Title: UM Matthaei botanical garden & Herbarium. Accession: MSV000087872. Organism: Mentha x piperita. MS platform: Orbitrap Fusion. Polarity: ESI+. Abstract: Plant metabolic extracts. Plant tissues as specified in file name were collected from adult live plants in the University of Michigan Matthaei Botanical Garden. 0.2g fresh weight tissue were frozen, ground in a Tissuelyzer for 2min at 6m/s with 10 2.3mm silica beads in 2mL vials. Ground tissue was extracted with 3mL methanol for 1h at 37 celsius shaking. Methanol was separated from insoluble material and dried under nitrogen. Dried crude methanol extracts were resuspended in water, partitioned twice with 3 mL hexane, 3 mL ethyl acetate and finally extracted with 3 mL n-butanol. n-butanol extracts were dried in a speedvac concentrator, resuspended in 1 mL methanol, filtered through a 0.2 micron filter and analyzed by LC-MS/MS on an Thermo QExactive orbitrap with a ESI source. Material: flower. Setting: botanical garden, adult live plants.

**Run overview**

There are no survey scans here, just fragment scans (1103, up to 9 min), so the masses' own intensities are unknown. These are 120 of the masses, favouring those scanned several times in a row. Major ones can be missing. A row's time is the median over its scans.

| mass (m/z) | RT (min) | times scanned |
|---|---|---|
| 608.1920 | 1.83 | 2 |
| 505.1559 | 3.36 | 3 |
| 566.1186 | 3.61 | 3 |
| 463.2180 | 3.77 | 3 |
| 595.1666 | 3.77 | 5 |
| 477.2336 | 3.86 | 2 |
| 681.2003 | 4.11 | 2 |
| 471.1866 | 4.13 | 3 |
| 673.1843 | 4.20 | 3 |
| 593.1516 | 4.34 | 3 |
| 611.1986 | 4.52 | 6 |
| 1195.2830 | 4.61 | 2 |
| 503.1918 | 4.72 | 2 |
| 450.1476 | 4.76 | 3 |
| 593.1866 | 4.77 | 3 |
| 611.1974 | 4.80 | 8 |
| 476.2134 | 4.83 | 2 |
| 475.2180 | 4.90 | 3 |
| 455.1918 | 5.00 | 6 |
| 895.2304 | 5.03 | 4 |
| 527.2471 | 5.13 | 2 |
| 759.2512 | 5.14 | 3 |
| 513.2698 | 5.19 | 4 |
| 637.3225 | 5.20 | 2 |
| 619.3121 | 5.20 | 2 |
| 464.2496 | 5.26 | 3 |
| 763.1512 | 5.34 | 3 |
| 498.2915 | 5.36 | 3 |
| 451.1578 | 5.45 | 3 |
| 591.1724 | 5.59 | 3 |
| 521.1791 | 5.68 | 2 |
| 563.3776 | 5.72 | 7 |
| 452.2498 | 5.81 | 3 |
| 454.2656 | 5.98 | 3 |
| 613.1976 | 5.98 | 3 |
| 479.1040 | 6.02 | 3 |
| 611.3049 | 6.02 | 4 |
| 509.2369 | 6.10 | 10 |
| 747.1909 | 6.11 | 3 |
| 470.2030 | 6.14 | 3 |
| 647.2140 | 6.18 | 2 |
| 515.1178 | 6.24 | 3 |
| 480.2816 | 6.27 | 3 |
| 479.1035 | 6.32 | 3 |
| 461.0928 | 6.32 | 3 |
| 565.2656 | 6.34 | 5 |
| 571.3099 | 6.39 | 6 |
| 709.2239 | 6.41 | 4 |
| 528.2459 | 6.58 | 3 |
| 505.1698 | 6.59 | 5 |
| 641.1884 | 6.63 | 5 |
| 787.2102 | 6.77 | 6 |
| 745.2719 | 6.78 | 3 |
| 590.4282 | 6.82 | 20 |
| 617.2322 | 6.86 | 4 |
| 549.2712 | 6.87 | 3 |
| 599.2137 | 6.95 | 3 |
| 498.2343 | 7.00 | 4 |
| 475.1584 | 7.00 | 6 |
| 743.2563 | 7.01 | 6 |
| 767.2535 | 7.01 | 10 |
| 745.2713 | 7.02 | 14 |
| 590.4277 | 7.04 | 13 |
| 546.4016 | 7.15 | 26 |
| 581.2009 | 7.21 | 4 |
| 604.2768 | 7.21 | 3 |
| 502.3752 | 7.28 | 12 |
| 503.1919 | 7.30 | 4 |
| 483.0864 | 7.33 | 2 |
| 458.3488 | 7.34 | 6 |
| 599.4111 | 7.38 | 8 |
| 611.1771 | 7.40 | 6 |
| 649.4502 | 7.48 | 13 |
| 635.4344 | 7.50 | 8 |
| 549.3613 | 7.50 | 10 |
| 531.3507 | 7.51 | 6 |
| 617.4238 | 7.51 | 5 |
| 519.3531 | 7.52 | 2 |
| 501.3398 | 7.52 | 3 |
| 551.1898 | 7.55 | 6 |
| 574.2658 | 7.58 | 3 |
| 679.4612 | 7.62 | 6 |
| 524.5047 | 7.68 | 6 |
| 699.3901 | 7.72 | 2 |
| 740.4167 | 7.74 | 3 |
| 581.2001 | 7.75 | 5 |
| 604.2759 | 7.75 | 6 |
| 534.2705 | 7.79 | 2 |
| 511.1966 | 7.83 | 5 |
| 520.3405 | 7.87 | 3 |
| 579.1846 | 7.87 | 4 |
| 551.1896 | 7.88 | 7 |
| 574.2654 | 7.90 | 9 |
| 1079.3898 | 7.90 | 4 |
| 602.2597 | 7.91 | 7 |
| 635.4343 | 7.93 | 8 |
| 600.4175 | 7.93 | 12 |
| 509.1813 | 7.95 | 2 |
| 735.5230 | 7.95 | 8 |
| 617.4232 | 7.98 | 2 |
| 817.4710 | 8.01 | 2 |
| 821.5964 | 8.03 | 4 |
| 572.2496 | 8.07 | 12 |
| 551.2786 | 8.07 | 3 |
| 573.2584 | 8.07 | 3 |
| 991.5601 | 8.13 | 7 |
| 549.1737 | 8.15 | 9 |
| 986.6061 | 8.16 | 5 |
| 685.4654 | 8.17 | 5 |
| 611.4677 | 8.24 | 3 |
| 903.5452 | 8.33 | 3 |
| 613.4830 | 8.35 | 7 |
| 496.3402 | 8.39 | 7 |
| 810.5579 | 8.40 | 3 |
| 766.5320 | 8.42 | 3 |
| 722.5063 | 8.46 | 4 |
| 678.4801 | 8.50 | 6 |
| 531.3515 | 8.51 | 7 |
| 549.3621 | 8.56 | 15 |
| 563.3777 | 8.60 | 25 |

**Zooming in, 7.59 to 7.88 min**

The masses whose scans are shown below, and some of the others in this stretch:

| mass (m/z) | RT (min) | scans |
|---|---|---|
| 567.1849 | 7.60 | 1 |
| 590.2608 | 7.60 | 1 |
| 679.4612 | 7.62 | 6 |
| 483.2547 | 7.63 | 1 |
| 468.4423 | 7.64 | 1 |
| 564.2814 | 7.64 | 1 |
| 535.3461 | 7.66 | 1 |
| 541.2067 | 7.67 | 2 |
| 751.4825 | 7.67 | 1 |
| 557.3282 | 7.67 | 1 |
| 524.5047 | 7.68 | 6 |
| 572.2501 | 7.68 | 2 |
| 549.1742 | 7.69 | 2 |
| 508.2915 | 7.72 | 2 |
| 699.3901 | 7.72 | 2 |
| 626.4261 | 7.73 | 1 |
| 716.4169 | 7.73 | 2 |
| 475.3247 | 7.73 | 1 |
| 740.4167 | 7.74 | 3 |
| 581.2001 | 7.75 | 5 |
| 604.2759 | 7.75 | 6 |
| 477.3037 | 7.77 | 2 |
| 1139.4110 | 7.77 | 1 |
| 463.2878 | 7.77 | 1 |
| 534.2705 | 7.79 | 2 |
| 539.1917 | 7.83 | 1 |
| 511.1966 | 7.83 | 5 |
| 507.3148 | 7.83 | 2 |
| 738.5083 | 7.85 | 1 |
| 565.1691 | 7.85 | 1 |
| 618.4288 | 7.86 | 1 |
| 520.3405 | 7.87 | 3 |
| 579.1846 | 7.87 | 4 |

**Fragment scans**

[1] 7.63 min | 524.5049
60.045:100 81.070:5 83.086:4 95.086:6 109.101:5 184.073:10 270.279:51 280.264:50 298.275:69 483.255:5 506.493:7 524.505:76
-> The ion is C33H66NO3+. Likely class: Sphingolipids.
Annotated peaks: 60.045 C2H6NO+; 81.070 C6H9+; 83.086 C6H11+; 95.086 C7H11+; 109.101 C8H13+; 270.279 C17H36NO+; 280.264 C18H34NO+; 298.275 C18H36NO2+; 506.493 C33H64NO2+ (H2O lost); 524.505 C33H66NO3+ precursor

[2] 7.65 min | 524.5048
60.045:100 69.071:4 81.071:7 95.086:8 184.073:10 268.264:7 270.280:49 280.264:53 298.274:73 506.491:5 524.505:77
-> The ion is C33H66NO3+. Likely class: Sphingolipids.
Annotated peaks: 60.045 C2H6NO+; 69.071 C5H9+; 81.071 C6H9+; 95.086 C7H11+; 268.264 C17H34NO+; 270.280 C17H36NO+; 280.264 C18H34NO+; 298.274 C18H36NO2+; 524.505 C33H66NO3+ precursor

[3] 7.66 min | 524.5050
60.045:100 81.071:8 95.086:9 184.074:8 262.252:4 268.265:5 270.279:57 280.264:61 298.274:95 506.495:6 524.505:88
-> The ion is C33H66NO3+.
Annotated peaks: 60.045 C2H6NO+; 81.071 C6H9+; 95.086 C7H11+; 268.265 C17H34NO+; 270.279 C17H36NO+; 280.264 C18H34NO+; 298.274 C18H36NO2+; 506.495 C33H64NO2+ (H2O lost); 524.505 C33H66NO3+ precursor

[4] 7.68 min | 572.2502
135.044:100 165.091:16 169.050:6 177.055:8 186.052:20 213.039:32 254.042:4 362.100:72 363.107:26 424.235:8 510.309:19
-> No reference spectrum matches. Formula candidates: C30H38NO10+, score 0.31.

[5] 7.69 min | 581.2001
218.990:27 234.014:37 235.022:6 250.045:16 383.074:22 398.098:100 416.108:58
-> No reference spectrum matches. Formula candidates: C29H34NaO11+, score 0.48.

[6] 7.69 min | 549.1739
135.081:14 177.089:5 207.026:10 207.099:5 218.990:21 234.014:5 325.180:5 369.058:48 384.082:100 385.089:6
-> Ion C28H30NaO10+, likely [M+Na]+ of C28H30O10; structure open.
Annotated peaks: 135.081 C9H11O+; 177.089 C9H14NaO2+; 207.026 C8H8NaO5+; 207.099 C10H16NaO3+; 325.180 C21H25O3+; 369.058 C17H14NaO8+ (C11H16O2 lost); 384.082 C18H17NaO8+•; 385.089 C18H18NaO8+ (C10H12O2 lost)

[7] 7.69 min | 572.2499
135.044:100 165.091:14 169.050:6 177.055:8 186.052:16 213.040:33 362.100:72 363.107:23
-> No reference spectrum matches. Formula candidates: C30H38NO10+, score 0.56. Under C30H38NO10+: fragment formulas: 363.107 C18H19O8+, 213.040 C9H9O6+, 177.055 C10H9O3+, 169.050 C8H9O4+, 165.091 C10H13O2+, 135.044 C8H7O2+.

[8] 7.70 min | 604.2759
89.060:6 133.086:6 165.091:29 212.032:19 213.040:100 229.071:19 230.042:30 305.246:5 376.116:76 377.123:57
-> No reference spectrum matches. Formula candidates: C31H42NO11+, score 0.57. Under C31H42NO11+: peaks explained: 377.123 C19H21O8+, 229.071 C10H13O6+, 213.040 C9H9O6+, 165.091 C10H13O2+, 133.086 C6H13O3+, 89.060 C4H9O2+.

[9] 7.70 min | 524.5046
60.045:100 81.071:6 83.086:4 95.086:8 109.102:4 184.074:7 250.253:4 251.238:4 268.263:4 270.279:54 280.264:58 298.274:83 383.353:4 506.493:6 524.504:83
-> The ion is C33H66NO3+. Likely class: Sphingolipids.
Annotated peaks: 60.045 C2H6NO+; 81.071 C6H9+; 83.086 C6H11+; 95.086 C7H11+; 109.102 C8H13+; 250.253 C17H32N+; 251.238 C17H31O+; 268.263 C17H34NO+; 270.279 C17H36NO+; 280.264 C18H34NO+; 298.274 C18H36NO2+; 383.353 C24H47O3+ (C9H19N lost); 506.493 C33H64NO2+ (H2O lost); 524.504 C33H66NO3+ precursor

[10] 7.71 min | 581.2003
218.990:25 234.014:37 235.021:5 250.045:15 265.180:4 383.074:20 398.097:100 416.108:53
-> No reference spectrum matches. Formula candidates: C29H34NaO11+, score 0.43.

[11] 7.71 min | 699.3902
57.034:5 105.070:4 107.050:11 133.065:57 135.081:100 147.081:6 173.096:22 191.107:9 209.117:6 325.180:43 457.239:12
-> Tentatively CCCCOCC(O)COc1ccc(C(C)(C)c2ccc(OCC(O)COc3ccc(C(C)(C)c4ccc(OCC5CO5)cc4)cc3)cc2)cc1 or a related isomer (C43H54O8, [M+H]+).
Annotated peaks: 57.034 C3H5O+; 105.070 C8H9+; 107.050 C7H7O+; 133.065 C9H9O+; 135.081 C9H11O+; 147.081 C10H11O+; 173.096 C12H13O+; 191.107 C12H15O2+; 209.117 C12H17O3+; 325.180 C21H25O3+; 457.239 C30H33O4+
Possible structures for C43H54O8 [M+H]+ (probability): CCCCOCC(O)COc1ccc(C(C)(C)c2ccc(OCC(O)COc3ccc(C(C)(C)c4ccc(OCC5CO5)cc4)cc3)cc2)cc1 (40%); CC(C)COCC(O)COc1ccc(C(C)(C)c2ccc(OCC(O)COc3ccc(C(C)(C)c4ccc(OCC5CO5)cc4)cc3)cc2)cc1 (12%); not listed (48%)

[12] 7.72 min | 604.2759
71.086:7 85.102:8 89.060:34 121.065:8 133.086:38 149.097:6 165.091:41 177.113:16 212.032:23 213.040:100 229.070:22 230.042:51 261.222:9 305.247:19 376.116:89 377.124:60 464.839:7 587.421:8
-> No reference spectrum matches. Formula candidates: C31H42NO11+, score 0.50. Small ions: 149.097 C10H13O+, 89.060 C4H9O2+, 85.102 C6H13+, 71.086 C5H11+. Commonly read as 89.060 (polyethylene glycol unit), though other structures fit.

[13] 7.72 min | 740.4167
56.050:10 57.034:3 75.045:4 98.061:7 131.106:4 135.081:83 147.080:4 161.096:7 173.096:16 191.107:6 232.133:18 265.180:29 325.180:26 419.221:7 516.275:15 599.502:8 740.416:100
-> Ion formula probably C45H58NO8+.
Annotated peaks: 56.050 C3H6N+; 57.034 C3H5O+; 75.045 C3H7O2+; 98.061 C5H8NO+; 131.106 C7H15O2+; 135.081 C9H11O+; 147.080 C10H11O+; 161.096 C11H13O+; 173.096 C12H13O+; 191.107 C12H15O2+; 232.133 C14H18NO2+; 265.180 C16H25O3+; 325.180 C21H25O3+; 419.221 C27H31O4+; 516.275 C32H38NO5+; 740.416 C45H58NO8+ precursor

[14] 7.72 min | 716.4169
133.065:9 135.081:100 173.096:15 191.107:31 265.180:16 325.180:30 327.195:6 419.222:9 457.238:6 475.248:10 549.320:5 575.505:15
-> Appears at about the same time as scan 11, and together they fit one molecule, C43H54O8, as [M+H]+ there and [M+NH4]+ here. Tentatively CCCCOCC(O)COc1ccc(C(C)(C)c2ccc(OCC(O)COc3ccc(C(C)(C)c4ccc(OCC5CO5)cc4)cc3)cc2)cc1 or a related isomer (C43H54O8, [M+NH4]+). Likely class: Benzene and substituted derivatives.
Annotated peaks: 133.065 C9H9O+; 135.081 C9H11O+; 173.096 C12H13O+; 191.107 C12H15O2+; 265.180 C16H25O3+; 325.180 C21H25O3+; 327.195 C21H27O3+; 419.222 C27H31O4+; 457.238 C30H33O4+; 475.248 C30H35O5+; 549.320 C34H45O6+ (C9H13NO2 lost)
Possible structures for C43H54O8 [M+NH4]+ (probability): CCCCOCC(O)COc1ccc(C(C)(C)c2ccc(OCC(O)COc3ccc(C(C)(C)c4ccc(OCC5CO5)cc4)cc3)cc2)cc1 (37%); CC(C)COCC(O)COc1ccc(C(C)(C)c2ccc(OCC(O)COc3ccc(C(C)(C)c4ccc(OCC5CO5)cc4)cc3)cc2)cc1 (15%); not listed (48%)

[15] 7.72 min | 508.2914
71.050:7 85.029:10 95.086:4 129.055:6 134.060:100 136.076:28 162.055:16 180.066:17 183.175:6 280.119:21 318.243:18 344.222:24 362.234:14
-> Ion C27H42NO8+, likely [M+H]+ of C27H41NO8; structure open.
Annotated peaks: 71.050 C4H7O+; 85.029 C4H5O2+; 95.086 C7H11+; 129.055 C6H9O3+; 134.060 C8H8NO+; 136.076 C8H10NO+; 162.055 C9H8NO2+; 180.066 C9H10NO3+; 183.175 C12H23O+; 280.119 C14H18NO5+; 318.243 C20H32NO2+ (C7H10O6 lost); 344.222 C21H30NO3+ (C6H12O5 lost); 362.234 C21H32NO4+ (C6H10O4 lost)
Possible structures for C27H41NO8 [M+H]+ (probability): CCCCCCCCCCCC(=O)NC(=Cc1ccc(OC2OC(C)C(O)C(O)C2O)cc1)C(=O)O (in silico) (19%); not listed (81%)

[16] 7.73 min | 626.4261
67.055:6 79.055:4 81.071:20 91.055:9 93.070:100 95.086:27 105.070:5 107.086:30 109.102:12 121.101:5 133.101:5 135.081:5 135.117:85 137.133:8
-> Ion formula probably C34H60NO9+.
Annotated peaks: 67.055 C5H7+; 79.055 C6H7+; 81.071 C6H9+; 91.055 C7H7+; 93.070 C7H9+; 95.086 C7H11+; 105.070 C8H9+; 107.086 C8H11+; 109.102 C8H13+; 121.101 C9H13+; 133.101 C10H13+; 135.081 C9H11O+; 135.117 C10H15+; 137.133 C10H17+

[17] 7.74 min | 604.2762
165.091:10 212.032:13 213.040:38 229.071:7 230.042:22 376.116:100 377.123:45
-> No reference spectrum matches. Formula candidates: C31H42NO11+, score 0.50.

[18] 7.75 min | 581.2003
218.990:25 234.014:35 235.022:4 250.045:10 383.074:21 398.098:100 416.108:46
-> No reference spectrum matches. Formula candidates: C29H34NaO11+, score 0.37.

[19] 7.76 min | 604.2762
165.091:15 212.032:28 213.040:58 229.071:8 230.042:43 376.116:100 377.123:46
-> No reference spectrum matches. Formula candidates: C31H42NO11+, score 0.53. Under C31H42NO11+: assigned product ions: 377.123 C19H21O8+, 229.071 C10H13O6+, 213.040 C9H9O6+, 165.091 C10H13O2+.

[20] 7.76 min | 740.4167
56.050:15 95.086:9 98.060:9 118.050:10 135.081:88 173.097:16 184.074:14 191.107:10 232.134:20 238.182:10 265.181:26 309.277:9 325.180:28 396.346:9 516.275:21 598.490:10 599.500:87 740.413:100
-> Ion formula probably C45H58NO8+.
Annotated peaks: 56.050 C3H6N+; 95.086 C7H11+; 98.060 C5H8NO+; 118.050 C4H8NO3+; 135.081 C9H11O+; 173.097 C12H13O+; 191.107 C12H15O2+; 232.134 C14H18NO2+; 238.182 C14H24NO2+; 265.181 C16H25O3+; 325.180 C21H25O3+; 516.275 C32H38NO5+; 740.413 C45H58NO8+ precursor

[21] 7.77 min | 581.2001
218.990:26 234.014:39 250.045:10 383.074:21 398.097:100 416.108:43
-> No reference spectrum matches. Formula candidates: C29H34NaO11+, score 0.54. The first would be C29H34O11 as [M+Na]+.

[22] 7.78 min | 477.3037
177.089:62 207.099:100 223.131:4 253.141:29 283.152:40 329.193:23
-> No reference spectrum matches. Formula: undetermined.

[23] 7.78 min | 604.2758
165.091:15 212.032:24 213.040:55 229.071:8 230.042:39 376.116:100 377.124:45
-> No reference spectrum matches. Formula candidates: C31H42NO11+, score 0.58. Under C31H42NO11+: assigned ions: 377.124 C19H21O8+, 229.071 C10H13O6+, 213.040 C9H9O6+, 165.091 C10H13O2+.

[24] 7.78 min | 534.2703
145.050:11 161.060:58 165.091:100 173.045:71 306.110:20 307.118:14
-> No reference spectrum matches. Formula candidates: C28H40NO9+, score 0.82. Under C28H40NO9+: peaks explained: 307.118 C16H19O6+, 173.045 C7H9O5+, 165.091 C10H13O2+, 161.060 C10H9O2+, 145.050 C6H9O4+.

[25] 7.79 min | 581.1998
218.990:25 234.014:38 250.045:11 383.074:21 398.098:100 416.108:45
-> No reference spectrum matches. Formula candidates: C29H34NaO11+, score 0.62. The first would be C29H34O11 as [M+Na]+.

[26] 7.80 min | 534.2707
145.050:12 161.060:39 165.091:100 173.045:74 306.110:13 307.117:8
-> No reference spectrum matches. Formula candidates: C28H40NO9+, score 0.68. Under C28H40NO9+: peaks explained: 307.117 C16H19O6+, 173.045 C7H9O5+, 165.091 C10H13O2+, 161.060 C10H9O2+, 145.050 C6H9O4+.

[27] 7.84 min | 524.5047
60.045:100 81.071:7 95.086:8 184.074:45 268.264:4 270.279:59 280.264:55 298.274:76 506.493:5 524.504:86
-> Formula only (level 4): C33H65NO3, [M+H]+.
Annotated peaks: 60.045 C2H6NO+; 81.071 C6H9+; 95.086 C7H11+; 268.264 C17H34NO+; 270.279 C17H36NO+; 280.264 C18H34NO+; 298.274 C18H36NO2+; 506.493 C33H64NO2+ (H2O lost); 524.504 C33H66NO3+ precursor

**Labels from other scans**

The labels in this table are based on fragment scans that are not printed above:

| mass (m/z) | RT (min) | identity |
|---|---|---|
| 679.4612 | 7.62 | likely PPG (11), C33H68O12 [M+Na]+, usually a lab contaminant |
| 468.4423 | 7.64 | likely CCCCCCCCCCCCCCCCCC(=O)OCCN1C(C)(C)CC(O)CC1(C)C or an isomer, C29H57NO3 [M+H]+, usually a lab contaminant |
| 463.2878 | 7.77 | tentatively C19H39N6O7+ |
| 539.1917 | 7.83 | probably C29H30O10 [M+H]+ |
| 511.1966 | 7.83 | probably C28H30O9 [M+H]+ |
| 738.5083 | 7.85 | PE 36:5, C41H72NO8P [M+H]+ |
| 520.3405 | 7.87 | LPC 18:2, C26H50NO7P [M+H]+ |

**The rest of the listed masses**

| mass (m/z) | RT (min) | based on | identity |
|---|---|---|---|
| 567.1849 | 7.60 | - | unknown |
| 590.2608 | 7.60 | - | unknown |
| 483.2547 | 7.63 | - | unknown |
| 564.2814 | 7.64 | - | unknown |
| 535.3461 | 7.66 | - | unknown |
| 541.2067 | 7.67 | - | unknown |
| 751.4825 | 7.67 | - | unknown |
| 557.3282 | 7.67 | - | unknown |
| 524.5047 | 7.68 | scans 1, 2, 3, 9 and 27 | probably C33H65NO3 [M+H]+ |
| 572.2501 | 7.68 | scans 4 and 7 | unknown |
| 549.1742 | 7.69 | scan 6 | probably C28H30O10 [M+Na]+ |
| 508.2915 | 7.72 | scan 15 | probably C27H41NO8 [M+H]+ |
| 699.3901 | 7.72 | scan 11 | tentatively CCCCOCC(O)COc1ccc(C(C)(C)c2ccc(OCC(O)COc3ccc(C(C)(C)c4ccc(OCC5CO5)cc4)cc3)cc2)cc1 or an isomer, C43H54O8 [M+H]+ |
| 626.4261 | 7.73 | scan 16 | tentatively C34H60NO9+ |
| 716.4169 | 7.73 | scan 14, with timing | probably [M+NH4]+ of the molecule that gives 699.3901 (C43H54O8) |
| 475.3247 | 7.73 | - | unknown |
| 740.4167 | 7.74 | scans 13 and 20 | tentatively C45H58NO8+ |
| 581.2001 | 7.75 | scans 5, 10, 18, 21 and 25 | unknown |
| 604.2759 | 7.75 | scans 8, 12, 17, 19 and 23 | unknown |
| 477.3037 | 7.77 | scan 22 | unknown |
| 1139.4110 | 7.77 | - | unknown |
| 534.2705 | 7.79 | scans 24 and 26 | unknown |
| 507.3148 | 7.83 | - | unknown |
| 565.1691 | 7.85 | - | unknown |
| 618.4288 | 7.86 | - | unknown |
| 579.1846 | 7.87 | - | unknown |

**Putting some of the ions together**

- At 7.72 min, 2 masses probably come from one molecule, tentatively CCCCOCC(O)COc1ccc(C(C)(C)c2ccc(OCC(O)COc3ccc(C(C)(C)c4ccc(OCC5CO5)cc4)cc3)cc2)cc1 or an isomer (C43H54O8): 699.3901 [M+H]+ and 716.4169 [M+NH4]+.